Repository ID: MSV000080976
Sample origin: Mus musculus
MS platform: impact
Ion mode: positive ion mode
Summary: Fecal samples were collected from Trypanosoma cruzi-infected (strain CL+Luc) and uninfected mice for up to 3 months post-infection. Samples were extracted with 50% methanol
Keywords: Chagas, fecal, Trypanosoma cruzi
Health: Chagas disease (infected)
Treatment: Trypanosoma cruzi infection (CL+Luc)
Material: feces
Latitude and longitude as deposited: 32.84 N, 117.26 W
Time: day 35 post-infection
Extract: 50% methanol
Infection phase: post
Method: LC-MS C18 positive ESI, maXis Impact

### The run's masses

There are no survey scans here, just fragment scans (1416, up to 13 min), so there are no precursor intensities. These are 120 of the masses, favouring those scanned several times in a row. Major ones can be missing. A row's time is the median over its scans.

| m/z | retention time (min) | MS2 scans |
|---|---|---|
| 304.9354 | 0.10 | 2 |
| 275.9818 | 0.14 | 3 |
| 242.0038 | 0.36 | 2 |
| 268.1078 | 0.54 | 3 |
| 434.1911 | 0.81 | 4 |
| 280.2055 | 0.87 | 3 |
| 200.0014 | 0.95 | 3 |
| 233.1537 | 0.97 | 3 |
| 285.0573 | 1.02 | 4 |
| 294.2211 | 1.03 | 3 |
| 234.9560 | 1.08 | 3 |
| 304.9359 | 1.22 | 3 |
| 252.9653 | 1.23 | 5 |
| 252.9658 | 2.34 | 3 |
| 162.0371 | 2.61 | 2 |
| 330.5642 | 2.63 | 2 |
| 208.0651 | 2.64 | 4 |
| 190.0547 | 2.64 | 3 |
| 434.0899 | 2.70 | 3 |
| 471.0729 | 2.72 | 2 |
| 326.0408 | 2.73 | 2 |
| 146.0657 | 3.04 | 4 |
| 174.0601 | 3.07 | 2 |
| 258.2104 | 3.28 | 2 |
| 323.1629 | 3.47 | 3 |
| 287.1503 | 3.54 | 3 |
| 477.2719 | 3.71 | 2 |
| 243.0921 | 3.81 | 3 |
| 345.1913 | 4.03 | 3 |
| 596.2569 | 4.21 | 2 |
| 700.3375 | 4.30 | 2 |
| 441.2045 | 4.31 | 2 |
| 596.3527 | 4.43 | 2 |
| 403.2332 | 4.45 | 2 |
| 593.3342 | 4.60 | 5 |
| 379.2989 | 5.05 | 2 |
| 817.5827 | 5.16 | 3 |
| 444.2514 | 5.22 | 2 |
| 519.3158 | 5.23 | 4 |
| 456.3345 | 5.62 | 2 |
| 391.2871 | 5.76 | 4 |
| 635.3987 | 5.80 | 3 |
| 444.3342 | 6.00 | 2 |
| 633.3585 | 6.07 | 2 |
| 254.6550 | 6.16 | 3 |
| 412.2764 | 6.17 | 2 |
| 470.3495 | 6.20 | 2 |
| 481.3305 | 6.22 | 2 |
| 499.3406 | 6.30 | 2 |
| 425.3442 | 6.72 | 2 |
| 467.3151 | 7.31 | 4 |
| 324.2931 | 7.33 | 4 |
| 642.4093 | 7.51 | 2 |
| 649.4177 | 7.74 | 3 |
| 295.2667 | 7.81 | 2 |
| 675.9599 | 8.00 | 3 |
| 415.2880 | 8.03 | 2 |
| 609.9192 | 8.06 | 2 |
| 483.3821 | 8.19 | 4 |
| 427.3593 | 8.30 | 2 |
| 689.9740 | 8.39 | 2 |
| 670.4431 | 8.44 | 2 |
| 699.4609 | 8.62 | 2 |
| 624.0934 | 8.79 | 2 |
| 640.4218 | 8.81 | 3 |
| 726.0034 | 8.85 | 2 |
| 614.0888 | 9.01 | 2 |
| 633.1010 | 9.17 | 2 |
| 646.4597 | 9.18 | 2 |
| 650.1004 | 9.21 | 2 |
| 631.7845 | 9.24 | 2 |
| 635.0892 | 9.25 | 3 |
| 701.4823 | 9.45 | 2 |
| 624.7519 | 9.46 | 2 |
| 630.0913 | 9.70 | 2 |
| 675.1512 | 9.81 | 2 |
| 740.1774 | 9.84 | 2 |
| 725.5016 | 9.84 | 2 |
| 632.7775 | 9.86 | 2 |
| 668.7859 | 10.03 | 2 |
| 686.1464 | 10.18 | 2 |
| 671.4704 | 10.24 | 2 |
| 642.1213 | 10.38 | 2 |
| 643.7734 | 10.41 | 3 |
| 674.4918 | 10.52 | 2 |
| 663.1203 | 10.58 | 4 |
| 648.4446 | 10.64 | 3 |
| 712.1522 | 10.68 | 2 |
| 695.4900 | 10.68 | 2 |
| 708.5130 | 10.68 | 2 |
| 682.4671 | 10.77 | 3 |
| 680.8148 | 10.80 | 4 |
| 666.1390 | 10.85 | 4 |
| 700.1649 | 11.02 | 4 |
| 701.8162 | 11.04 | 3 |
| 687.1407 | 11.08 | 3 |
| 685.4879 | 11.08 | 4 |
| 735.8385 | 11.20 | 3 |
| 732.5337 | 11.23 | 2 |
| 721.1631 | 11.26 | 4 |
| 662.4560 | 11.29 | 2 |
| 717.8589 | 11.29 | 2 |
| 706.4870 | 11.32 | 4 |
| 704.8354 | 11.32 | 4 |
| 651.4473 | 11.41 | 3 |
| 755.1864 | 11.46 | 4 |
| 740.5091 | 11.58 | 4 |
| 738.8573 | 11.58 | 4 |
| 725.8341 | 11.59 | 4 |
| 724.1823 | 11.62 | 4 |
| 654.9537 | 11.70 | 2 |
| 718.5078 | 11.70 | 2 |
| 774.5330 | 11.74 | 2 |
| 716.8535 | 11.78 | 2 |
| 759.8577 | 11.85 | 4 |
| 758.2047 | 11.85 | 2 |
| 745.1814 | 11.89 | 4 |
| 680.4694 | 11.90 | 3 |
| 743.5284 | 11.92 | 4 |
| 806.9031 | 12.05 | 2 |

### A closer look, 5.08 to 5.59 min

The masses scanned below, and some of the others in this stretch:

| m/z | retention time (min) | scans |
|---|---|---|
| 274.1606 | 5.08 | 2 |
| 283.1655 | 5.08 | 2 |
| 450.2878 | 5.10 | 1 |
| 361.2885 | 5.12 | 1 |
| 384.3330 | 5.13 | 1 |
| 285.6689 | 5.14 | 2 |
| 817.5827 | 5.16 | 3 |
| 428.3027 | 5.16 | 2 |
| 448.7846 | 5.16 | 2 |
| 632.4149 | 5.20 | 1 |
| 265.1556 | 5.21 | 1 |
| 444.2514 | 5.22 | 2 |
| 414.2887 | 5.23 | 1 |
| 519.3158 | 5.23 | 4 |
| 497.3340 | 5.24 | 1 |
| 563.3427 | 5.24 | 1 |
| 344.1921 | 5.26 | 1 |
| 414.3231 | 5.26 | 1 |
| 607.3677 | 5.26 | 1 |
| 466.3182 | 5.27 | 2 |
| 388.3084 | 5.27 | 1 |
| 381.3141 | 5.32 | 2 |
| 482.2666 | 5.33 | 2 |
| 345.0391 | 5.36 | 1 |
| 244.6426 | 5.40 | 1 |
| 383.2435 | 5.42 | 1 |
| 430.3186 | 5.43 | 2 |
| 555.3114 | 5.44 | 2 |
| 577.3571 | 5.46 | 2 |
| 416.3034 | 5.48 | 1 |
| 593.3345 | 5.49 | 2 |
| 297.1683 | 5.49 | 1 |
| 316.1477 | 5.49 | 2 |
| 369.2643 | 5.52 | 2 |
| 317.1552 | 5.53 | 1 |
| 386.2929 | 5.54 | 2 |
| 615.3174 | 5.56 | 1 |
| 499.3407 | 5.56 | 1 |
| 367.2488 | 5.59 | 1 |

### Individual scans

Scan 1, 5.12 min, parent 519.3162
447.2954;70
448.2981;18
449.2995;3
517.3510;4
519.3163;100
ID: Likely formula C24H48O10 ([M+Na]+, ion C24H48NaO10+). Another ion of the same compound would help confirm this. (p = 0.70)

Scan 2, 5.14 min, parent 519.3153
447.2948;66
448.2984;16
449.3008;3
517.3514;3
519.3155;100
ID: Likely formula C24H48O10 ([M+Na]+, ion C24H48NaO10+). (p = 0.85).
Candidates for C24H48O10 [M+Na]+, with the chance of each:
- CC(O)COC(C)COC(C)COC(C)COC(C)COC(C)COC(C)COCCC(=O)O, p=0.22
- CC(O)COC(C)COC(C)COC(C)COC(C)COC(C)COC(C)COC(C)C(=O)O (in silico), p=0.04
- CCCCCCCOCCOCCOCCOCCOCCOCCOCCOCCC(=O)O, p=0.03
- CC(CO)OCC(C)OCC(C)OCC(C)OCC(C)OCC(C)OCC(C)OCCC(=O)O (in silico), p=0.03
- not listed, p=0.68

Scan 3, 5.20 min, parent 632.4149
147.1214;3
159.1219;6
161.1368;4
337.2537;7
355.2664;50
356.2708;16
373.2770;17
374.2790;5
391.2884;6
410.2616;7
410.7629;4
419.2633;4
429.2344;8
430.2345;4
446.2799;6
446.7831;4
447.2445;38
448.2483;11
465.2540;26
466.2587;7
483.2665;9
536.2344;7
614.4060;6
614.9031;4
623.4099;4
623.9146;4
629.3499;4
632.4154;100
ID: Neutral losses: H2O to 614.4060.

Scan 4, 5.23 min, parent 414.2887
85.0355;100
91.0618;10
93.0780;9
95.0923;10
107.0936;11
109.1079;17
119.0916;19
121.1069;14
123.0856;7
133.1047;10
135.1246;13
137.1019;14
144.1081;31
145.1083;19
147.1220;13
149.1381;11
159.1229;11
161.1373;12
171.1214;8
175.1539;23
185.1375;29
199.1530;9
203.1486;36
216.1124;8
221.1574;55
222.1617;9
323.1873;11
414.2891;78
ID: Low-mass fragments fit 145.1083 C5H13N4O+.

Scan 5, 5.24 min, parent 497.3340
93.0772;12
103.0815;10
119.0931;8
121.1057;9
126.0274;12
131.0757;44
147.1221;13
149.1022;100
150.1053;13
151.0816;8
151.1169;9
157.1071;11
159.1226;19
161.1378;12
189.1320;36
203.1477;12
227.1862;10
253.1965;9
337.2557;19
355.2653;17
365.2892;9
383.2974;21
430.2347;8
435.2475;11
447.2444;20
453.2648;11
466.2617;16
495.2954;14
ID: Elutes with scan 1, and the two masses fit one molecule, C24H48O10, as [M+Na]+ there and [M+H]+ here. That would make the ion C24H49O10+.

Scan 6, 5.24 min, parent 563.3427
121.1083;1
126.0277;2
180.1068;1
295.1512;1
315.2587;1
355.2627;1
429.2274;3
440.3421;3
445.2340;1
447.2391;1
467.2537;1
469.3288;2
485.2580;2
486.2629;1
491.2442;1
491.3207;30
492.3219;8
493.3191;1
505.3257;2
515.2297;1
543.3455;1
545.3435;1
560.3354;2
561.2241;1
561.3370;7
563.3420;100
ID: Best ion formula, uncertain: C27H51N2O8S+. This scan alone may not settle the call. (p = 0.55).
Assigned peaks:
- m/z 180.1068 C7H18NO2S+
- m/z 440.3421 C25H46NO5+
- m/z 469.3288 C25H45N2O6+
- m/z 485.2580 C25H41O7S+
- m/z 491.3207 C24H47N2O6S+
- m/z 505.3257 C26H49O7S+
- m/z 563.3420 C27H51N2O8S+ precursor
Candidates for C27H50N2O8S [M+H]+, with the chance of each:
- C[N+](C)(C)CC(CC(=O)[O-])OC(=O)CCCCCCCC=CCCCCCCCC(=O)NCCS(=O)(=O)O (in silico), p=0.10
- not listed, p=0.90

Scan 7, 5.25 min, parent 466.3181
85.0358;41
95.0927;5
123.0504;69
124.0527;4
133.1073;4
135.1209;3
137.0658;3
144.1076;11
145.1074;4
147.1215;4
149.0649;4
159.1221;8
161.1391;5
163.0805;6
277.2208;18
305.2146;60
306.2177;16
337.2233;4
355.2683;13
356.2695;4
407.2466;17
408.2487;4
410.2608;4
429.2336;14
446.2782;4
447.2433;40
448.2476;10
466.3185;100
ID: Ion formula C26H44NO6+; adduct and structure open.

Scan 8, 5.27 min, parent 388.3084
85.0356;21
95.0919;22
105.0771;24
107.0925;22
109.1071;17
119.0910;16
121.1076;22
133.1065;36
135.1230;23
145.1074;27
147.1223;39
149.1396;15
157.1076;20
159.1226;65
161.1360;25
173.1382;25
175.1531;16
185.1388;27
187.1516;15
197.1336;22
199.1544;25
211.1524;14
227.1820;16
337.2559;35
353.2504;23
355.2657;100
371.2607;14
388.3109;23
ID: Low-mass fragments fit 149.1396 C5H17N4O+.

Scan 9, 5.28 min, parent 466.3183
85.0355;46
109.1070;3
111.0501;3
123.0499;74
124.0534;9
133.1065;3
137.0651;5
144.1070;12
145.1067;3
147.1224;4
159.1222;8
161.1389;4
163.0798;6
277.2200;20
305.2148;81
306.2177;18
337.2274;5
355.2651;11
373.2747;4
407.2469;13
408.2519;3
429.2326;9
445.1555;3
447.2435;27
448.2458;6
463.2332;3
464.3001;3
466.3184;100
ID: Ion formula C26H44NO6+; adduct and structure open.

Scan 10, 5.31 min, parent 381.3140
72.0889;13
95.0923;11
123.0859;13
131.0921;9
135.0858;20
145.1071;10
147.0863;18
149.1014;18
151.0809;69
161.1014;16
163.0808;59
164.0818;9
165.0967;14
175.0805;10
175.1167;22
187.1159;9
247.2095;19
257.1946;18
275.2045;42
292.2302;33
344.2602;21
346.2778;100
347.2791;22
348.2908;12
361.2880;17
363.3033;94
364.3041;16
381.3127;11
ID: Best ion formula, uncertain: C22H41N2O3+. This scan alone may not settle the call. Some main peaks are unassigned, so the spectrum may be mixed.

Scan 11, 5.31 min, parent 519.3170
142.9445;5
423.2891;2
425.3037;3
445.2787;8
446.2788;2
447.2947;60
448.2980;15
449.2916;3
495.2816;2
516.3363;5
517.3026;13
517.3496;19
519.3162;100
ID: Best ion formula, uncertain: C24H48NaO10+. This scan alone may not settle the call. (p = 0.71).
Candidates for C24H48O10 [M+Na]+, with the chance of each:
- CC(O)COC(C)COC(C)COC(C)COC(C)COC(C)COC(C)COCCC(=O)O, p=0.14
- not listed, p=0.86

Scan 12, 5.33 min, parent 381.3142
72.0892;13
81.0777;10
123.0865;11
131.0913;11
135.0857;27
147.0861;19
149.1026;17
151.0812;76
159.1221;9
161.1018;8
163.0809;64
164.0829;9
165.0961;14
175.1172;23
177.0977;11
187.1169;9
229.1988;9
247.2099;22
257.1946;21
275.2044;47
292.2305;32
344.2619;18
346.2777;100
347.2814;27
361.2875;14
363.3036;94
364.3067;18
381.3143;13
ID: Best ion formula, uncertain: C22H41N2O3+. This scan alone may not settle the call. Some main peaks are unassigned, so the spectrum may be mixed.

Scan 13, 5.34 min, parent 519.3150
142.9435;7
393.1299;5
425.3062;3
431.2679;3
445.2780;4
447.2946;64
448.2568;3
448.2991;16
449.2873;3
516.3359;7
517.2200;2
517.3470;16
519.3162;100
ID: Best ion formula, uncertain: C24H48NaO10+. This scan alone may not settle the call. (p = 0.70).
Assigned peaks:
- m/z 445.2780 C21H42NaO8+
- m/z 519.3162 C24H48NaO10+ precursor
Candidates for C24H48O10 [M+Na]+, with the chance of each:
- CC(O)COC(C)COC(C)COC(C)COC(C)COC(C)COC(C)COCCC(=O)O, p=0.14
- not listed, p=0.86

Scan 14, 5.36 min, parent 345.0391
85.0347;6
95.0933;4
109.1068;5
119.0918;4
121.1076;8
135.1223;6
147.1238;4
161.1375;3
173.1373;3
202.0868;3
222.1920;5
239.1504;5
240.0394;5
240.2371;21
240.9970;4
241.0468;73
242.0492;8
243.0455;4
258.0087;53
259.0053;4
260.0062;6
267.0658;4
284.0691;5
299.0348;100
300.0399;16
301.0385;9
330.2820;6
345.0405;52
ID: Likely formula C16H12N2O3S2 ([M+H]+, ion C16H13N2O3S2+). (p = 0.79).
Assigned peaks:
- m/z 299.0348 C15H11N2OS2+
- m/z 345.0405 C16H13N2O3S2+ precursor
Candidates for C16H12N2O3S2 [M+H]+, with the chance of each:
- COc1ccc2c(ccc3nc(C4=NC(C(=O)O)CS4)sc32)c1 (in silico), p=0.09
- O=C(O)C1CSC(C2=NC3=CC(C=c4cc(O)ccc4=C3)S2)=N1, p=0.03
- not listed, p=0.88

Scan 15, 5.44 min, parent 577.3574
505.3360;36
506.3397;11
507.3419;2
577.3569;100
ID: Likely formula C27H54O11 ([M+Na]+, ion C27H54NaO11+). (p = 0.88) Class: Organooxygen compounds. Another ion of the same compound would help confirm this.

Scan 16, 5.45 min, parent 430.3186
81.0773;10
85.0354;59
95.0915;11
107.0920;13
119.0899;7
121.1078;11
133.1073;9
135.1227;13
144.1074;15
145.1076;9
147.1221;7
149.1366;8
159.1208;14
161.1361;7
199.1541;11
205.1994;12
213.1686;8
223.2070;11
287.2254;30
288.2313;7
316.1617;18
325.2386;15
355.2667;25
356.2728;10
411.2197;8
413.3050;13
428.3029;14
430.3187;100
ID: Best ion formula, uncertain: C23H44NO6+. Some main peaks are unassigned, so the spectrum may be mixed.

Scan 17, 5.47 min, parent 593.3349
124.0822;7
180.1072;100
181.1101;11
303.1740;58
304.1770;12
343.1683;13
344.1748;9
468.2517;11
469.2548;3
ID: Comes out with scan 15, and together they fit one molecule, C27H54O11, as [M+Na]+ there and [M+K]+ here. Without that clue: Ion formula C33H45N4O6+; adduct and structure open.

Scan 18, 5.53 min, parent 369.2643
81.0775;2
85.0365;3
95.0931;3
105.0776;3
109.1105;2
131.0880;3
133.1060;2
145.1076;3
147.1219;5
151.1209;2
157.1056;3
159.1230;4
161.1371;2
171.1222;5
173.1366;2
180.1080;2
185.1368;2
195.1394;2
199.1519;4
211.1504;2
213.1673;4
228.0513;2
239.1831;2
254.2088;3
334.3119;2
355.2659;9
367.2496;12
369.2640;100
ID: Ion formula C21H37O5+; adduct and structure open. Another ion of the same compound would help confirm this.

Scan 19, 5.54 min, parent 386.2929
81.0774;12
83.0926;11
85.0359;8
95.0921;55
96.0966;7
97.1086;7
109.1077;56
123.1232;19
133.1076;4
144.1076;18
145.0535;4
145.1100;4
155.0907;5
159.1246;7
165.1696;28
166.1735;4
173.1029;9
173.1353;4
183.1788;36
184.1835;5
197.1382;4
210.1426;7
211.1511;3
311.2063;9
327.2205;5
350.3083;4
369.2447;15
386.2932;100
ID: Ion formula C21H40NO5+; adduct and structure open. This scan alone may not settle the call. Some main peaks are unassigned, so the spectrum may be mixed.

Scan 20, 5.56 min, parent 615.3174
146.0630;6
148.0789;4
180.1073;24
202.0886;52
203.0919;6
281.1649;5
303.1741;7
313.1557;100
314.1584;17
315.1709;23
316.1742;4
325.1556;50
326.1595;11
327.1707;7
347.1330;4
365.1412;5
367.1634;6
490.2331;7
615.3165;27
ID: Tentatively Urobilinogen, CCC1=C(C)C(Cc2[nH]c(Cc3[nH]c(CC4NC(=O)C(C)=C4CC)c(C)c3CCC(=O)O)c(CCC(=O)O)c2C)NC1=O (C33H44N4O6, [M+Na]+). (p = 0.56).
Assigned peaks:
- m/z 202.0886 C12H12NO2+
- m/z 615.3165 C33H44N4NaO6+ precursor
Candidates for C33H44N4O6 [M+Na]+, with the chance of each:
- Urobilinogen, CCC1=C(C)C(Cc2[nH]c(Cc3[nH]c(CC4NC(=O)C(C)=C4CC)c(C)c3CCC(=O)O)c(CCC(=O)O)c2C)NC1=O, p=0.56
- CCC1=C(C)C(Cc2[nH]c(Cc3[nH]c(CC4NC(=O)C(CC)=C4C)c(C)c3CCC(=O)O)c(CCC(=O)O)c2C)NC1=O, p=0.16
- not listed, p=0.28

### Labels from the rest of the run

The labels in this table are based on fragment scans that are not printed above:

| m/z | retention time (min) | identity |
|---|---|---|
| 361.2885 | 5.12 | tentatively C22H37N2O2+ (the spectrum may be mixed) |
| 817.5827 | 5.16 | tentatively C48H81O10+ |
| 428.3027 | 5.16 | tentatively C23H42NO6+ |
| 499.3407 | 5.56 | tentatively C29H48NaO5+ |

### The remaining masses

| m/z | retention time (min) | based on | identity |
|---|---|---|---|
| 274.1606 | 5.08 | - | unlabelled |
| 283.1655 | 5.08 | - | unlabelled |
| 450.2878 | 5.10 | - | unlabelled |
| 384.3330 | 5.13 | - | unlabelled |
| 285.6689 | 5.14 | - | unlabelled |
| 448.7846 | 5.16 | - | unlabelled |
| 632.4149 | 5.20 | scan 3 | unlabelled |
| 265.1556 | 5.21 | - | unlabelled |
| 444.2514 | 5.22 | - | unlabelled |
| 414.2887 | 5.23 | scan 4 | unlabelled |
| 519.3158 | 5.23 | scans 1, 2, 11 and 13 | probably C24H48O10 [M+Na]+ |
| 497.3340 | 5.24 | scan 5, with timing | probably [M+H]+ of the molecule that gives 519.3158 (C24H48O10) |
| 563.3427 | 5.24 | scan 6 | tentatively C27H51N2O8S+ |
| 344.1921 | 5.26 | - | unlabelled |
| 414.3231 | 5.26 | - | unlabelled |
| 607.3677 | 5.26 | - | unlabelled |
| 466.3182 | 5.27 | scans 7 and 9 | probably C26H44NO6+ |
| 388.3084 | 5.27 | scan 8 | unlabelled |
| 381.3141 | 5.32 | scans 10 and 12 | tentatively C22H41N2O3+ (the spectrum may be mixed) |
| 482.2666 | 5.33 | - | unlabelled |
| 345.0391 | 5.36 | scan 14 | probably C16H12N2O3S2 [M+H]+ |
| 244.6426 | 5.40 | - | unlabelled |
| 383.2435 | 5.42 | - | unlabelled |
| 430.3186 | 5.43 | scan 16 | tentatively C23H44NO6+ (the spectrum may be mixed) |
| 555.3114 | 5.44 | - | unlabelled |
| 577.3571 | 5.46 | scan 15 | probably C27H54O11 [M+Na]+ |
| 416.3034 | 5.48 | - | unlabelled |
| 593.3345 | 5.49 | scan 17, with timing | probably [M+H]+ of the molecule that gives 615.3174 (tentatively Urobilinogen) |
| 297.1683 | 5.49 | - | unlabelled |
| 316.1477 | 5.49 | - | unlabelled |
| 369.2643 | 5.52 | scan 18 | probably C21H37O5+ |
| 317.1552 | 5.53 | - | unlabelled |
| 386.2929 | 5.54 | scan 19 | probably C21H40NO5+ (the spectrum may be mixed) |
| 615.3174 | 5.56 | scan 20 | tentatively Urobilinogen, C33H44N4O6 [M+Na]+ |
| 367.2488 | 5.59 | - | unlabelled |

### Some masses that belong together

- At 5.23 min, 2 masses probably come from one molecule, C24H48O10: 519.3158 [M+Na]+ and 497.3340 [M+H]+.
- At 5.56 min, 2 masses probably come from one molecule, tentatively Urobilinogen (C33H44N4O6): 615.3174 [M+Na]+ and 593.3345 [M+H]+.